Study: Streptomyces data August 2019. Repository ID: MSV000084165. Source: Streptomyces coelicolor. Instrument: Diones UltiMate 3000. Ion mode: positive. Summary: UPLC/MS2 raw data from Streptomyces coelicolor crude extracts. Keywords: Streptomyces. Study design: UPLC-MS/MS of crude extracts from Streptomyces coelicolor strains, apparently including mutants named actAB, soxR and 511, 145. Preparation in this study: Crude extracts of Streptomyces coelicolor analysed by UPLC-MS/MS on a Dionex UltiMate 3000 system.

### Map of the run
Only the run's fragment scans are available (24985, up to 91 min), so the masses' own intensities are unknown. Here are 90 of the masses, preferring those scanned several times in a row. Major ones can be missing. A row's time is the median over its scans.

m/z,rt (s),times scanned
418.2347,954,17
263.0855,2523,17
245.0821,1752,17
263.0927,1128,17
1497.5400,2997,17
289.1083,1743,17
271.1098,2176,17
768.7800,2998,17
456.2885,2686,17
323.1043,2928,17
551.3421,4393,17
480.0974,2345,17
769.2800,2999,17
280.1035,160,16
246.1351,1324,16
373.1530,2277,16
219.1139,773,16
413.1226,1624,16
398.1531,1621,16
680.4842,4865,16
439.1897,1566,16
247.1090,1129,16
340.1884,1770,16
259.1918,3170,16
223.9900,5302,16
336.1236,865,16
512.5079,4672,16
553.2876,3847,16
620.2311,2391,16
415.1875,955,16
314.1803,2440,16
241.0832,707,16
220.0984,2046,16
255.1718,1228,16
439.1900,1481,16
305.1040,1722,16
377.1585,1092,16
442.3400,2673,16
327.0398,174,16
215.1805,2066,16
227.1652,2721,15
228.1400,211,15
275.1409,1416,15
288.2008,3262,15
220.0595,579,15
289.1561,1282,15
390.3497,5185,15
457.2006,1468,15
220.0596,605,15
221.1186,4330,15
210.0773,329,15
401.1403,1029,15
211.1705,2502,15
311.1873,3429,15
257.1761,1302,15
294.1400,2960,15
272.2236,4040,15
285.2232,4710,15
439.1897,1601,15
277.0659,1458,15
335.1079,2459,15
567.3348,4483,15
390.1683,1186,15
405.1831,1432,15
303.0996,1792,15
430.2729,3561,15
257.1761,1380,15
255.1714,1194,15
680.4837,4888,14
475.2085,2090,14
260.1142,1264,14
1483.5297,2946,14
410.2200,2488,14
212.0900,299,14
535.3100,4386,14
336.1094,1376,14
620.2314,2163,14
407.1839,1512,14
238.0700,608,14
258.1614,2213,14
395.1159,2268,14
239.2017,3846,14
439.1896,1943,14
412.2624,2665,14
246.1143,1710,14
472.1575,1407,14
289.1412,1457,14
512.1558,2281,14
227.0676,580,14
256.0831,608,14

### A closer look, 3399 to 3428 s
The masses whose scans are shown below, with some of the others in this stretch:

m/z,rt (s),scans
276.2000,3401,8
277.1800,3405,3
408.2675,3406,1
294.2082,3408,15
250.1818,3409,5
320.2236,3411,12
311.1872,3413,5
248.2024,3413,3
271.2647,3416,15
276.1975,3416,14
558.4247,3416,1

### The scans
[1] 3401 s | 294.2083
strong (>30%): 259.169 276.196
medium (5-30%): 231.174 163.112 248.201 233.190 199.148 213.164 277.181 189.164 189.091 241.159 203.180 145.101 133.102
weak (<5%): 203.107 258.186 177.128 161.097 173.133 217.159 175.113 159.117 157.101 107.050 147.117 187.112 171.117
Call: Composition C17H28NO3+; not identified further. Estimated probability 0.99.
Peak assignments: 277.181 C17H25O3+ (loss of NH3); 276.196 C17H26NO2+ (loss of H2O); 259.169 C17H23O2+ (loss of H2O + NH3); 258.186 C17H24NO+ (loss of 2 H2O); 248.201 C16H26NO+ (loss of CH2O2); 241.159 C17H21O+ (loss of 2 H2O + NH3); 233.190 C16H25O+ (loss of CH3NO2); 231.174 C16H23O+ (loss of CH5NO2); 213.164 C16H21+; 203.180 C15H23+ (loss of C2H5NO3); 199.148 C15H19+; 189.164 C14H21+; 177.128 C12H17O+; 163.112 C11H15O+; 161.097 C11H13O+; 145.101 C11H13+; 133.102 C10H13+

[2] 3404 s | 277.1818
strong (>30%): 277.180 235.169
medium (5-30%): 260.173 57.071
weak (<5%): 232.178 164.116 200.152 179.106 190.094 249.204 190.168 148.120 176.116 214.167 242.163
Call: Ion formula probably C17H25O3+. A better scan would help confirm this. Estimated probability 0.89.
Ranked candidates for C17H24O3 [M+H]+: (2,6-ditert-butyl-4-formylphenyl) acetate, CC(=O)Oc1c(C(C)(C)C)cc(C=O)cc1C(C)(C)C, p=0.11; (6-tert-butyl-2,2,4-trimethyl-3H-1-benzofuran-5-yl) acetate, CC(=O)Oc1c(C(C)(C)C)cc2c(c1C)CC(C)(C)O2, p=0.03; [4-(3,5,5-trimethylhexanoyl)phenyl] acetate, CC(=O)Oc1ccc(C(=O)CC(C)CC(C)(C)C)cc1, p=0.03; something else, p=0.83
Peak assignments: 277.180 C17H25O3+ precursor; 235.169 C15H23O2+ (loss of C2H2O); 57.071 C4H9+

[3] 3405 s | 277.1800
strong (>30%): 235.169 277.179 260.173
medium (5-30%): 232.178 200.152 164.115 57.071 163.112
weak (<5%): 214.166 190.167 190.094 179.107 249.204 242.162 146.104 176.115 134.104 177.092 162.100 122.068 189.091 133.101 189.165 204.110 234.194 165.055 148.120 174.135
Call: Ion formula probably C17H25O3+. A better scan would help confirm this. Estimated probability 0.89.
Ranked candidates for C17H24O3 [M+H]+: (2,6-ditert-butyl-4-formylphenyl) acetate, CC(=O)Oc1c(C(C)(C)C)cc(C=O)cc1C(C)(C)C, p=0.11; (6-tert-butyl-2,2,4-trimethyl-3H-1-benzofuran-5-yl) acetate, CC(=O)Oc1c(C(C)(C)C)cc2c(c1C)CC(C)(C)O2, p=0.03; [4-(3,5,5-trimethylhexanoyl)phenyl] acetate, CC(=O)Oc1ccc(C(=O)CC(C)CC(C)(C)C)cc1, p=0.03; something else, p=0.83
Peak assignments: 277.179 C17H25O3+ precursor; 235.169 C15H23O2+ (loss of C2H2O); 179.107 C11H15O2+ (loss of C6H10O); 163.112 C11H15O+; 57.071 C4H9+

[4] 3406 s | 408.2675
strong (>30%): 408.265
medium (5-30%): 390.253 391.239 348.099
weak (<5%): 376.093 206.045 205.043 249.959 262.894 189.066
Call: Ion formula probably C25H34N3O2+. A better scan would help confirm this. Estimated probability 0.86.
Peak assignments: 408.265 C25H34N3O2+ precursor; 391.239 C25H31N2O2+ (loss of NH3); 390.253 C25H32N3O+ (loss of H2O); 189.066 C10H9N2O2+

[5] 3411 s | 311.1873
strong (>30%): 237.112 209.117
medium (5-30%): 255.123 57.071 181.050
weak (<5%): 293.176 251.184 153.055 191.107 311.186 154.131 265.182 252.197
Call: Ion C17H27O5+, likely [M+H]+ of C17H26O5; structure open. Estimated probability 0.83.
Peak assignments: 311.186 C17H27O5+ precursor; 255.123 C13H19O5+ (loss of C4H8); 237.112 C13H17O4+ (loss of C4H10O); 209.117 C12H17O3+; 181.050 C9H9O4+; 57.071 C4H9+

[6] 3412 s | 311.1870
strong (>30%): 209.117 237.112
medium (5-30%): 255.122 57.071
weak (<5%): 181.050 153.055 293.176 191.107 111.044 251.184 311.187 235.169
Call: Ion C17H27O5+, likely [M+H]+ of C17H26O5; structure open. Estimated probability 0.83.
Peak assignments: 311.187 C17H27O5+ precursor; 255.122 C13H19O5+ (loss of C4H8); 237.112 C13H17O4+ (loss of C4H10O); 209.117 C12H17O3+; 181.050 C9H9O4+; 57.071 C4H9+

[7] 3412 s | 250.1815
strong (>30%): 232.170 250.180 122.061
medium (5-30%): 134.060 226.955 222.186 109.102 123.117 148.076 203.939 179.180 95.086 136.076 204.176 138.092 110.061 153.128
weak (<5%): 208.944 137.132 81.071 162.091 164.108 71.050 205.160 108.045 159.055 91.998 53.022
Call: Composition C15H24NO2+; not identified further. A better scan would help confirm this. Estimated probability 0.98.
Peak assignments: 250.180 C15H24NO2+ precursor; 232.170 C15H22NO+ (loss of H2O); 222.186 C14H24NO+ (loss of CO); 204.176 C14H22N+ (loss of CH2O2); 179.180 C13H23+ (loss of C2HNO2); 153.128 C10H17O+ (loss of C5H7NO); 148.076 C9H10NO+; 138.092 C8H12NO+; 136.076 C8H10NO+; 134.060 C8H8NO+; 123.117 C9H15+; 122.061 C7H8NO+; 110.061 C6H8NO+; 109.102 C8H13+; 95.086 C7H11+

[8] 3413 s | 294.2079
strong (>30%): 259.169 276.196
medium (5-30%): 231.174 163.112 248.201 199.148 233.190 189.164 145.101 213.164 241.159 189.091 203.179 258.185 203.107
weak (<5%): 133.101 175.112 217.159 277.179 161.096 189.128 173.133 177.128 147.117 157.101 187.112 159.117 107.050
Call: Composition C17H28NO3+; not identified further. Estimated probability 0.99.
Peak assignments: 277.179 C17H25O3+ (loss of NH3); 276.196 C17H26NO2+ (loss of H2O); 259.169 C17H23O2+ (loss of H2O + NH3); 258.185 C17H24NO+ (loss of 2 H2O); 248.201 C16H26NO+ (loss of CH2O2); 241.159 C17H21O+ (loss of 2 H2O + NH3); 233.190 C16H25O+ (loss of CH3NO2); 231.174 C16H23O+ (loss of CH5NO2); 217.159 C15H21O+ (loss of C2H7NO2); 213.164 C16H21+; 203.179 C15H23+ (loss of C2H5NO3); 199.148 C15H19+; 189.164 C14H21+; 175.112 C12H15O+; 163.112 C11H15O+; 161.096 C11H13O+; 145.101 C11H13+; 133.101 C10H13+

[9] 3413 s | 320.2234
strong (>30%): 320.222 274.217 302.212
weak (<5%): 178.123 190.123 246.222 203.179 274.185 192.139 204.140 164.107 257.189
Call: Ion C19H30NO3+, likely [M+H]+ of C19H29NO3; structure open. Estimated probability 0.97.
Ranked candidates for C19H29NO3 [M+H]+: CC(C(=O)O)N1CC2=C(C1=O)C1(C)CCC(C)C(C)(C)C1CC2 (in silico), p=0.08; Iromycin E, CCCC1=C(CC=C(C)CC=CC(C)C)N=C(O)C(C)(O)C1=O, p=0.06; cinnabaramide C, CCCCCCC1C(=O)NC2(CC3C=CCCC3)C(=O)OC12C, p=0.03; CC1(C)CCCC2(C)C3=C(CCC12)C(=O)N(CCCC(=O)O)C3 (in silico), p=0.03; something else, p=0.80
Peak assignments: 320.222 C19H30NO3+ precursor; 302.212 C19H28NO2+ (loss of H2O); 274.217 C18H28NO+ (loss of CH2O2); 178.123 C11H16NO+

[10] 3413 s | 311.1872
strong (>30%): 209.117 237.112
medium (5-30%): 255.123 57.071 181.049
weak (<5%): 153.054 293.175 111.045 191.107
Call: Ion C17H27O5+, likely [M+H]+ of C17H26O5; structure open. Estimated probability 0.83.
Peak assignments: 255.123 C13H19O5+ (loss of C4H8); 237.112 C13H17O4+ (loss of C4H10O); 209.117 C12H17O3+; 181.049 C9H9O4+; 57.071 C4H9+

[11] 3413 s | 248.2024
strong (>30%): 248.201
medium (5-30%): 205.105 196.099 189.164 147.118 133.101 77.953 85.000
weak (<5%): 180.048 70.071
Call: Ion formula probably C16H26NO+.

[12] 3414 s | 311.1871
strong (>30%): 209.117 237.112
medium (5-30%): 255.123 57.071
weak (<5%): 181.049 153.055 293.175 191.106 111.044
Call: Ion C17H27O5+, likely [M+H]+ of C17H26O5; structure open. Estimated probability 0.83.
Peak assignments: 255.123 C13H19O5+ (loss of C4H8); 237.112 C13H17O4+ (loss of C4H10O); 209.117 C12H17O3+; 181.049 C9H9O4+; 57.071 C4H9+

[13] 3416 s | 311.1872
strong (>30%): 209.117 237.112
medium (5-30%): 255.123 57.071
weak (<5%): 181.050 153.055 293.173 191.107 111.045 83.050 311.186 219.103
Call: Ion C17H27O5+, likely [M+H]+ of C17H26O5; structure open. Estimated probability 0.83.
Peak assignments: 311.186 C17H27O5+ precursor; 255.123 C13H19O5+ (loss of C4H8); 237.112 C13H17O4+ (loss of C4H10O); 209.117 C12H17O3+; 181.050 C9H9O4+; 57.071 C4H9+

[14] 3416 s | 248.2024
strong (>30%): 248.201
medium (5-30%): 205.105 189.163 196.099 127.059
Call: Ion formula probably C16H26NO+.

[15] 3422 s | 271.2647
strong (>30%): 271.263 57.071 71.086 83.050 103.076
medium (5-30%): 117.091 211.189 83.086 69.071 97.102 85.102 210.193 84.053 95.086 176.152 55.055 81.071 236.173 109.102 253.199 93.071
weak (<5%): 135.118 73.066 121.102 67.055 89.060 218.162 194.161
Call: Ion C17H35O2+, likely [M+H]+ of C17H34O2; structure open. Estimated probability 0.95. Likely class: Fatty Acyls.
Ranked candidates for C17H34O2 [M+H]+: Methyl hexadecanoate, CCCCCCCCCCCCCCCC(=O)OC, p=0.37; something else, p=0.63
Peak assignments: 271.263 C17H35O2+ precursor; 135.118 C10H15+; 121.102 C9H13+; 117.091 C6H13O2+; 109.102 C8H13+; 103.076 C5H11O2+; 97.102 C7H13+; 95.086 C7H11+; 93.071 C7H9+; 85.102 C6H13+; 83.086 C6H11+; 83.050 C5H7O+; 81.071 C6H9+; 73.066 C4H9O+; 71.086 C5H11+; 69.071 C5H9+; 67.055 C5H7+; 57.071 C4H9+; 55.055 C4H7+

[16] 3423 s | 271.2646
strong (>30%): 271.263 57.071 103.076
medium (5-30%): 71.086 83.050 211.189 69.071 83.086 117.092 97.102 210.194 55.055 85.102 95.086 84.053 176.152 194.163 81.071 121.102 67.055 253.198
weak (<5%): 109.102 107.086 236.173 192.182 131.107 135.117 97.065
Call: Ion C17H35O2+, likely [M+H]+ of C17H34O2; structure open. Estimated probability 0.95.
Ranked candidates for C17H34O2 [M+H]+: Methyl hexadecanoate, CCCCCCCCCCCCCCCC(=O)OC, p=0.37; something else, p=0.63
Peak assignments: 271.263 C17H35O2+ precursor; 135.117 C10H15+; 131.107 C7H15O2+; 121.102 C9H13+; 117.092 C6H13O2+; 109.102 C8H13+; 107.086 C8H11+; 103.076 C5H11O2+; 97.102 C7H13+; 97.065 C6H9O+; 95.086 C7H11+; 85.102 C6H13+; 83.086 C6H11+; 83.050 C5H7O+; 81.071 C6H9+; 71.086 C5H11+; 69.071 C5H9+; 67.055 C5H7+; 57.071 C4H9+; 55.055 C4H7+

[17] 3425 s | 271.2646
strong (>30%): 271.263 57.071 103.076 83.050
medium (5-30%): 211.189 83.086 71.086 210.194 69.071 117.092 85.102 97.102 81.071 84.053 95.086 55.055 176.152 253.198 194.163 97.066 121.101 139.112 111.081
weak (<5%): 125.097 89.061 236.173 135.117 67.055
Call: Ion C17H35O2+, likely [M+H]+ of C17H34O2; structure open. Estimated probability 0.99.
Peak assignments: 271.263 C17H35O2+ precursor; 139.112 C9H15O+; 135.117 C10H15+; 125.097 C8H13O+; 121.101 C9H13+; 117.092 C6H13O2+; 111.081 C7H11O+; 103.076 C5H11O2+; 97.102 C7H13+; 97.066 C6H9O+; 95.086 C7H11+; 85.102 C6H13+; 83.086 C6H11+; 83.050 C5H7O+; 81.071 C6H9+; 71.086 C5H11+; 69.071 C5H9+; 67.055 C5H7+; 57.071 C4H9+; 55.055 C4H7+

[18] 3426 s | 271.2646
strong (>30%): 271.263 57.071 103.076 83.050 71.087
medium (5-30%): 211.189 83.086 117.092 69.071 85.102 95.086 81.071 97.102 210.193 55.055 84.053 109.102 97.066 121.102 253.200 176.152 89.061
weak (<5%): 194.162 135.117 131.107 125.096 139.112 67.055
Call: Ion C17H35O2+, likely [M+H]+ of C17H34O2; structure open. Estimated probability 0.95. Likely class: Fatty Acyls.
Ranked candidates for C17H34O2 [M+H]+: Methyl hexadecanoate, CCCCCCCCCCCCCCCC(=O)OC, p=0.37; something else, p=0.63
Peak assignments: 271.263 C17H35O2+ precursor; 139.112 C9H15O+; 135.117 C10H15+; 131.107 C7H15O2+; 125.096 C8H13O+; 121.102 C9H13+; 117.092 C6H13O2+; 109.102 C8H13+; 103.076 C5H11O2+; 97.102 C7H13+; 97.066 C6H9O+; 95.086 C7H11+; 85.102 C6H13+; 83.086 C6H11+; 83.050 C5H7O+; 81.071 C6H9+; 71.087 C5H11+; 69.071 C5H9+; 67.055 C5H7+; 57.071 C4H9+; 55.055 C4H7+

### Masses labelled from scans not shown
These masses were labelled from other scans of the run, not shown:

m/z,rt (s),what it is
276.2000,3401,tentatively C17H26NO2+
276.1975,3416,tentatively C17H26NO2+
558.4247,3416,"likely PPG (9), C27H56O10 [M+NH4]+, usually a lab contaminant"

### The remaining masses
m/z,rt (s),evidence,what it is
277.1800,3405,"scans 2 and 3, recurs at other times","tentatively C17H25O3+ (perhaps background, or a peak's tail)"
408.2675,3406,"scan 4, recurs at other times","tentatively C25H34N3O2+ (perhaps background, or a peak's tail)"
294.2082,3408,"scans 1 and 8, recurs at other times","C17H28NO3+ (perhaps background, or a peak's tail)"
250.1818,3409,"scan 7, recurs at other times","probably C15H24NO2+ (perhaps background, or a peak's tail)"
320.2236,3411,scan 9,probably C19H29NO3 [M+H]+
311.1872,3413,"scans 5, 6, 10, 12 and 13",probably C17H26O5 [M+H]+
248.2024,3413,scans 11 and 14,tentatively C16H26NO+
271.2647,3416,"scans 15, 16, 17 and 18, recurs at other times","probably C17H34O2 [M+H]+ (perhaps background, or a peak's tail)"